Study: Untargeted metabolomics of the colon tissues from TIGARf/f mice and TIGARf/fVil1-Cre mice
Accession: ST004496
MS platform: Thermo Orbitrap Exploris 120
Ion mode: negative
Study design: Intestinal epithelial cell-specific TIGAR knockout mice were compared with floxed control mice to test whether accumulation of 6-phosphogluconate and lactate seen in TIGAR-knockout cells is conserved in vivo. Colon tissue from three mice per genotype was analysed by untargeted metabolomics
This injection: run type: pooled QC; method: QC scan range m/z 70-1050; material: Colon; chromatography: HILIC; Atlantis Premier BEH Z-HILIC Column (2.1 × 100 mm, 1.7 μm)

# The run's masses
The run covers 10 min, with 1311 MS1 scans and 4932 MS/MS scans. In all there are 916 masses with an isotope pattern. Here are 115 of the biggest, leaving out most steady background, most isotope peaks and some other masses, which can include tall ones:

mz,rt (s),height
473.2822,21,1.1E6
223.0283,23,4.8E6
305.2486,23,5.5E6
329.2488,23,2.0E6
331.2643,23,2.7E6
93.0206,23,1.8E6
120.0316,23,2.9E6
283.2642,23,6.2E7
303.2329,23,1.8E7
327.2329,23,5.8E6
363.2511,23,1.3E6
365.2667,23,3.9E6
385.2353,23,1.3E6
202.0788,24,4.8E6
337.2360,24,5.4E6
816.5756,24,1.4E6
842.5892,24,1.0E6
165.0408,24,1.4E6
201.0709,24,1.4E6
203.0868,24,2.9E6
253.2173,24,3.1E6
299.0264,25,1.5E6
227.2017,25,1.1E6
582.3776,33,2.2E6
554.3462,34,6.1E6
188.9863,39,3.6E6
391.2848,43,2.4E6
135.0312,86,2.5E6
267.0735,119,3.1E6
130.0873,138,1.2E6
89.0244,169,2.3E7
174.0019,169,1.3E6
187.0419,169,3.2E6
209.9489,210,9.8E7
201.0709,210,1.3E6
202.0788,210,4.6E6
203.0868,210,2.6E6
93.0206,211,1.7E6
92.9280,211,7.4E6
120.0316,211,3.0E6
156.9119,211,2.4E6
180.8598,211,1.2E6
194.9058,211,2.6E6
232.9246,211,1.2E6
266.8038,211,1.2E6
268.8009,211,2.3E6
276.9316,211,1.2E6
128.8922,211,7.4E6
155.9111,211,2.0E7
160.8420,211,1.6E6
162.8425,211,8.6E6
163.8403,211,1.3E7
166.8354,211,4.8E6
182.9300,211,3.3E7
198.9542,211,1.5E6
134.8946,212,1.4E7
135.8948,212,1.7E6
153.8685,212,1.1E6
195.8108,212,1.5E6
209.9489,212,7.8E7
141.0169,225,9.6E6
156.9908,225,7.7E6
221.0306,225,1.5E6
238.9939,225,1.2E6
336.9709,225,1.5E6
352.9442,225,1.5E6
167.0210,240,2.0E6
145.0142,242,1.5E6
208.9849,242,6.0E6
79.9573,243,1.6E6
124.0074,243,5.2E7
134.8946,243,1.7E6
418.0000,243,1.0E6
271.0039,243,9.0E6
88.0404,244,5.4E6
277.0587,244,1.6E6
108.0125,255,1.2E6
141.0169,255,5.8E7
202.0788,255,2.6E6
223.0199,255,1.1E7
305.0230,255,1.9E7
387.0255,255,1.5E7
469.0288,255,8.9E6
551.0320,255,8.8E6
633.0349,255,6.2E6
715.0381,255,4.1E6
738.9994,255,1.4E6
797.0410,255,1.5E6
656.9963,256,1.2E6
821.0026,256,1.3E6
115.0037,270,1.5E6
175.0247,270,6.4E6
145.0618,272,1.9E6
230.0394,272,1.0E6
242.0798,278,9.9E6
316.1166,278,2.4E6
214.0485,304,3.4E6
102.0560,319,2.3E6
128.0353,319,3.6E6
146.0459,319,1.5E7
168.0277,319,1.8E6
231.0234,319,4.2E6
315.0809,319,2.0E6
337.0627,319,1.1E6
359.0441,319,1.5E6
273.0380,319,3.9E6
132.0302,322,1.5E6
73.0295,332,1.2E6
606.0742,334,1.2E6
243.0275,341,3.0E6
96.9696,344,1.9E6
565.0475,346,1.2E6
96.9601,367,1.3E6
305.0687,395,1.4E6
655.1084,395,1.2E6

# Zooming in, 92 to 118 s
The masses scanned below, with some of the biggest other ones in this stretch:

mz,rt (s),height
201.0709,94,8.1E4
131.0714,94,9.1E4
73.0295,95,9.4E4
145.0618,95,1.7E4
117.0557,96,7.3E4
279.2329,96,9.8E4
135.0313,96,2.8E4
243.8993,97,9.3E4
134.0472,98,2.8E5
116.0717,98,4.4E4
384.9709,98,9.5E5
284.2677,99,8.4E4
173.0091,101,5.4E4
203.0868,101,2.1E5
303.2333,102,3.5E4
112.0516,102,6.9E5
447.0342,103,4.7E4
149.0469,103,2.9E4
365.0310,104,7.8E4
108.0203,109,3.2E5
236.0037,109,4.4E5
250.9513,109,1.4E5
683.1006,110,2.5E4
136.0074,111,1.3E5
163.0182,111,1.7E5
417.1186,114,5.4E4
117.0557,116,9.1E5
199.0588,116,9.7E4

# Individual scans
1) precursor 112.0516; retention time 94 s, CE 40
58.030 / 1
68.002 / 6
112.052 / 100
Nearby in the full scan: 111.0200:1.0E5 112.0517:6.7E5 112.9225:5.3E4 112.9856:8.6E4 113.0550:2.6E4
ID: Likely formula C4H7N3O ([M-H]-, ion C4H6N3O-).
Peak assignments:
  58.030 = C2H4NO-
  68.002 = C2N2O-•
  112.052 = C4H6N3O- (precursor)

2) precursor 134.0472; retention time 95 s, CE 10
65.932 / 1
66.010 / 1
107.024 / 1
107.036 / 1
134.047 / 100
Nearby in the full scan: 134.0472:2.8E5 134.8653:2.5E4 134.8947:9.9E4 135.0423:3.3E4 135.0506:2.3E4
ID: Ion formula C5H4N5-; adduct and structure open.
Peak assignments:
  107.036 = C4H3N4-
  134.047 = C5H4N5- (precursor)

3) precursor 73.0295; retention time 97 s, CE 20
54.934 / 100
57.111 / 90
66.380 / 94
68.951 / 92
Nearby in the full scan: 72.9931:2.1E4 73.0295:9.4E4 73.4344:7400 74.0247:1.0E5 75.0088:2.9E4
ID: Ion formula C3H5O2-; adduct and structure open. May be an in-source fragment. Much of the strong signal is not assigned to this ion.

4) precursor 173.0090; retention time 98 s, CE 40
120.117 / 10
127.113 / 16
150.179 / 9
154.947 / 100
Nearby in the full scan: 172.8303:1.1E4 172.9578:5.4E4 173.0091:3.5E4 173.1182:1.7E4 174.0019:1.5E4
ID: Ion formula probably C6H5O6-. Much of the strong signal is not assigned to this ion. The spectrum may be mixed.

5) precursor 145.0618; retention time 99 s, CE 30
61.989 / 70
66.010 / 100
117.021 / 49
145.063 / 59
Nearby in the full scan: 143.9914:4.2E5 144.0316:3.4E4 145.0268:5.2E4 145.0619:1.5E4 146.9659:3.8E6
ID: Ion formula C5H9N2O3-; adduct and structure open. The spectrum may be mixed.

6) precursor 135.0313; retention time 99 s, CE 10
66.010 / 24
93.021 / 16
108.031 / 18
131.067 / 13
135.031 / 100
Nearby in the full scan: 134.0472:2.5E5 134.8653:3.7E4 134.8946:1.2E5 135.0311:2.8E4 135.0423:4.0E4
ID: Ion formula C5H3N4O-; adduct and structure open.

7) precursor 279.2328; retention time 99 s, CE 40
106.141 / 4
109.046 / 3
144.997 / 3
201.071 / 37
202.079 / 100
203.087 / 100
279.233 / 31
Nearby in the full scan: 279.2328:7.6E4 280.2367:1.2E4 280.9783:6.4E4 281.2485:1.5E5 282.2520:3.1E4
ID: Ion formula probably C18H31O2-. Much of the strong signal is not assigned to this ion.

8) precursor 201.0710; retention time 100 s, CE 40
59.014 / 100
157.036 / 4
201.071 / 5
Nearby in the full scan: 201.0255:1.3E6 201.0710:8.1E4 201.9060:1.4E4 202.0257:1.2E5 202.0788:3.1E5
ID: Ion formula probably C16H9-. May be an in-source fragment. Much of the strong signal is not assigned to this ion. The spectrum may be mixed.

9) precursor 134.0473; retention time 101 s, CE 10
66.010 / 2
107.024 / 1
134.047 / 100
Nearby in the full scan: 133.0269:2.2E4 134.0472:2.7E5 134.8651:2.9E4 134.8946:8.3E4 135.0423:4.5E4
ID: Ion formula C5H4N5-; adduct and structure open.

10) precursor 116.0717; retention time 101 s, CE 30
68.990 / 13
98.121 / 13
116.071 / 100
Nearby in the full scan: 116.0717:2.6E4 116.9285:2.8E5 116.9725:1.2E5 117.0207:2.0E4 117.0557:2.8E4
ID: Ion formula probably C5H10NO2-. This scan alone may not settle the call.

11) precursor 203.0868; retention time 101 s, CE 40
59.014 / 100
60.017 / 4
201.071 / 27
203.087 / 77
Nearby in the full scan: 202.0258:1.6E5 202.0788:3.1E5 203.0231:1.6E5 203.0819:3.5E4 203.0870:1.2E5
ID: Ion formula probably C16H11-. May be an in-source fragment. The spectrum may be mixed.

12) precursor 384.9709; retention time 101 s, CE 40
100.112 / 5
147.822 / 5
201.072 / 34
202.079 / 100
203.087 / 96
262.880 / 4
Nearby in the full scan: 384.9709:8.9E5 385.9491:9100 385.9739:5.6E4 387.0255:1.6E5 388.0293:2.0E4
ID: Formula candidates: C16H11Cl2O5S- 0.16. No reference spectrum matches.

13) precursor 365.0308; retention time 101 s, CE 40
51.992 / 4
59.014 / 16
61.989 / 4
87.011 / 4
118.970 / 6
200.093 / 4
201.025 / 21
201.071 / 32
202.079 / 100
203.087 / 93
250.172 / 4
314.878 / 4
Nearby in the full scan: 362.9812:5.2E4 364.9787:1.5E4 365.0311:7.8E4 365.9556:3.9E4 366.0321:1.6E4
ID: Small ions: 59.014 C2H3O2-. Formula candidates: C22H12Cl2F- 0.13. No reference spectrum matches.

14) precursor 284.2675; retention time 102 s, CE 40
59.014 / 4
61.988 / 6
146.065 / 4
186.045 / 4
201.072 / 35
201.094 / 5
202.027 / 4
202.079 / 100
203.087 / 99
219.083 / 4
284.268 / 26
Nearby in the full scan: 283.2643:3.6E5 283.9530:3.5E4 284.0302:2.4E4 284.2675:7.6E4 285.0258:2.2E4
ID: Ion formula C18H35O2-; adduct and structure open. What was isolated is the M+1 isotope of that ion.

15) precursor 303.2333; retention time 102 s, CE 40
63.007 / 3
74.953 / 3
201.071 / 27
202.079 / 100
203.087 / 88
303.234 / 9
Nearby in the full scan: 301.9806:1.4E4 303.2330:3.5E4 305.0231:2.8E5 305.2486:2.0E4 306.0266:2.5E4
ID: Ion formula probably C20H31O2-. Much of the strong signal is not assigned to this ion.

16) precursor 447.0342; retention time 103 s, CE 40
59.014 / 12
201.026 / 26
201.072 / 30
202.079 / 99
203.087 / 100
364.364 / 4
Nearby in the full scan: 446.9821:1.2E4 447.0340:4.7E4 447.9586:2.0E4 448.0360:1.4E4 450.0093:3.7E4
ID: Small ions: 59.014 C2H3O2-. No formula scored well. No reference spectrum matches.

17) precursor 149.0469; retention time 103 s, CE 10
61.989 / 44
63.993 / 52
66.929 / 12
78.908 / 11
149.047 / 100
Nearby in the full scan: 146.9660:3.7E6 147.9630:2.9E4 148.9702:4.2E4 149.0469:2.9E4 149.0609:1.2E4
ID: Ion formula probably C6H5N4O-. The spectrum may be mixed.

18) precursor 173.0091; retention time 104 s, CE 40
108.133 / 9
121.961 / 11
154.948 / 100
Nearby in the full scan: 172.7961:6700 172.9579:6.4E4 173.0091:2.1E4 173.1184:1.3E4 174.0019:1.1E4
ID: Ion formula probably C6H5O6-. Much of the strong signal is not assigned to this ion. The spectrum may be mixed.

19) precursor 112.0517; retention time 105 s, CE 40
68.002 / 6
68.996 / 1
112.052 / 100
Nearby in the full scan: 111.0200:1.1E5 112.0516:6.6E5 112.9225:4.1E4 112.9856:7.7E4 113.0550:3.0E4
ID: Likely formula C4H7N3O ([M-H]-, ion C4H6N3O-).
Chance of each structure for C4H7N3O [M-H]-:
  0.10 3-cyano-1,1-dimethylurea, CN(C)C(=O)NC#N
  0.10 Creatinine, CN1CC(=O)NC1=N
  0.80 none of these
Peak assignments:
  68.002 = C2N2O-•
  112.052 = C4H6N3O- (precursor)

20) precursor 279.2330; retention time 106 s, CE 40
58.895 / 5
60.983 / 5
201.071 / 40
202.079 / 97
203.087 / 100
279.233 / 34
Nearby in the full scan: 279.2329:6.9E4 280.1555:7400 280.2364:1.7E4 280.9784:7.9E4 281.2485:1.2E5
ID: Ion formula probably C18H31O2-. Much of the strong signal is not assigned to this ion.

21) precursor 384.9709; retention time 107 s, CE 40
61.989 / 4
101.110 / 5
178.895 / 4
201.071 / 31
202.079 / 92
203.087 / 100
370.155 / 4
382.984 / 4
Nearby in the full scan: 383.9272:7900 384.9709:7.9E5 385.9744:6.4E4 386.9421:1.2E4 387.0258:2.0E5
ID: Formula candidates: C16H11Cl2O5S- 0.21. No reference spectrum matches.

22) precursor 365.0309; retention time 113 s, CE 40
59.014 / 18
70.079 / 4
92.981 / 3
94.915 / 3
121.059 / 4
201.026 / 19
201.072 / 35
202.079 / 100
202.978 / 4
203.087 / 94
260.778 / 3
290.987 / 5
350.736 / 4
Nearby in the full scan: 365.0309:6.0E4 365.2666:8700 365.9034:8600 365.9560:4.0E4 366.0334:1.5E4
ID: Small ions: 59.014 C2H3O2-. Formula candidates: C22H12Cl2F- 0.13. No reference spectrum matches.

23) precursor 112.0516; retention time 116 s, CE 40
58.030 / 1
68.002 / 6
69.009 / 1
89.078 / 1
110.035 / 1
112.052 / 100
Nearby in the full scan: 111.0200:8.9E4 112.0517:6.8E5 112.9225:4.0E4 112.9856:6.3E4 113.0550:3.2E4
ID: Likely formula C4H7N3O ([M-H]-, ion C4H6N3O-).
Chance of each structure for C4H7N3O [M-H]-:
  0.16 Creatinine, CN1CC(=O)NC1=N
  0.16 3-cyano-1,1-dimethylurea, CN(C)C(=O)NC#N
  0.68 none of these
Peak assignments:
  58.030 = C2H4NO-
  68.002 = C2N2O-•
  69.009 = C2HN2O-
  112.052 = C4H6N3O- (precursor)

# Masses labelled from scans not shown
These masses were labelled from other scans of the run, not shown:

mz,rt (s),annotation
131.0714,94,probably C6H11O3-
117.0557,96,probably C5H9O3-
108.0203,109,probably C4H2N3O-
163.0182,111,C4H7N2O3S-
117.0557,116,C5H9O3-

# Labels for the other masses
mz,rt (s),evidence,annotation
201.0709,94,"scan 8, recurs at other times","tentatively C16H9- (the spectrum may be mixed) (perhaps background, or a peak's tail)"
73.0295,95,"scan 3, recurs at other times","probably C3H5O2- (the spectrum may be mixed) (perhaps background, or a peak's tail)"
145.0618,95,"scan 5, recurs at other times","probably C5H9N2O3- (the spectrum may be mixed) (perhaps background, or a peak's tail)"
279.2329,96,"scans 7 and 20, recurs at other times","tentatively C18H31O2- (the spectrum may be mixed) (perhaps background, or a peak's tail)"
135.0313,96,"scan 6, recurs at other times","C5H3N4O- (perhaps background, or a peak's tail)"
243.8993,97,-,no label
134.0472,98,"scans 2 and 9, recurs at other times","C5H4N5- (perhaps background, or a peak's tail)"
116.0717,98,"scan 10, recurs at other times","tentatively C5H10NO2- (perhaps background, or a peak's tail)"
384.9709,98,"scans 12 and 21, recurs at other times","no label (perhaps background, or a peak's tail)"
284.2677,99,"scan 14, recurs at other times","perhaps an isotope peak of C18H35O2- (perhaps background, or a peak's tail)"
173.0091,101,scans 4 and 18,tentatively C6H5O6- (the spectrum may be mixed)
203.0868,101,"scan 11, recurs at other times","tentatively C16H11- (the spectrum may be mixed) (perhaps background, or a peak's tail)"
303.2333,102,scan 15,tentatively C20H31O2- (the spectrum may be mixed)
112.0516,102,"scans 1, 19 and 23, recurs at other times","probably C4H7N3O [M-H]- (perhaps background, or a peak's tail)"
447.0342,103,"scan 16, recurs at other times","no label (perhaps background, or a peak's tail)"
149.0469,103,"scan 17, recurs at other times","tentatively C6H5N4O- (the spectrum may be mixed) (perhaps background, or a peak's tail)"
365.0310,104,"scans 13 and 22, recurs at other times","no label (perhaps background, or a peak's tail)"
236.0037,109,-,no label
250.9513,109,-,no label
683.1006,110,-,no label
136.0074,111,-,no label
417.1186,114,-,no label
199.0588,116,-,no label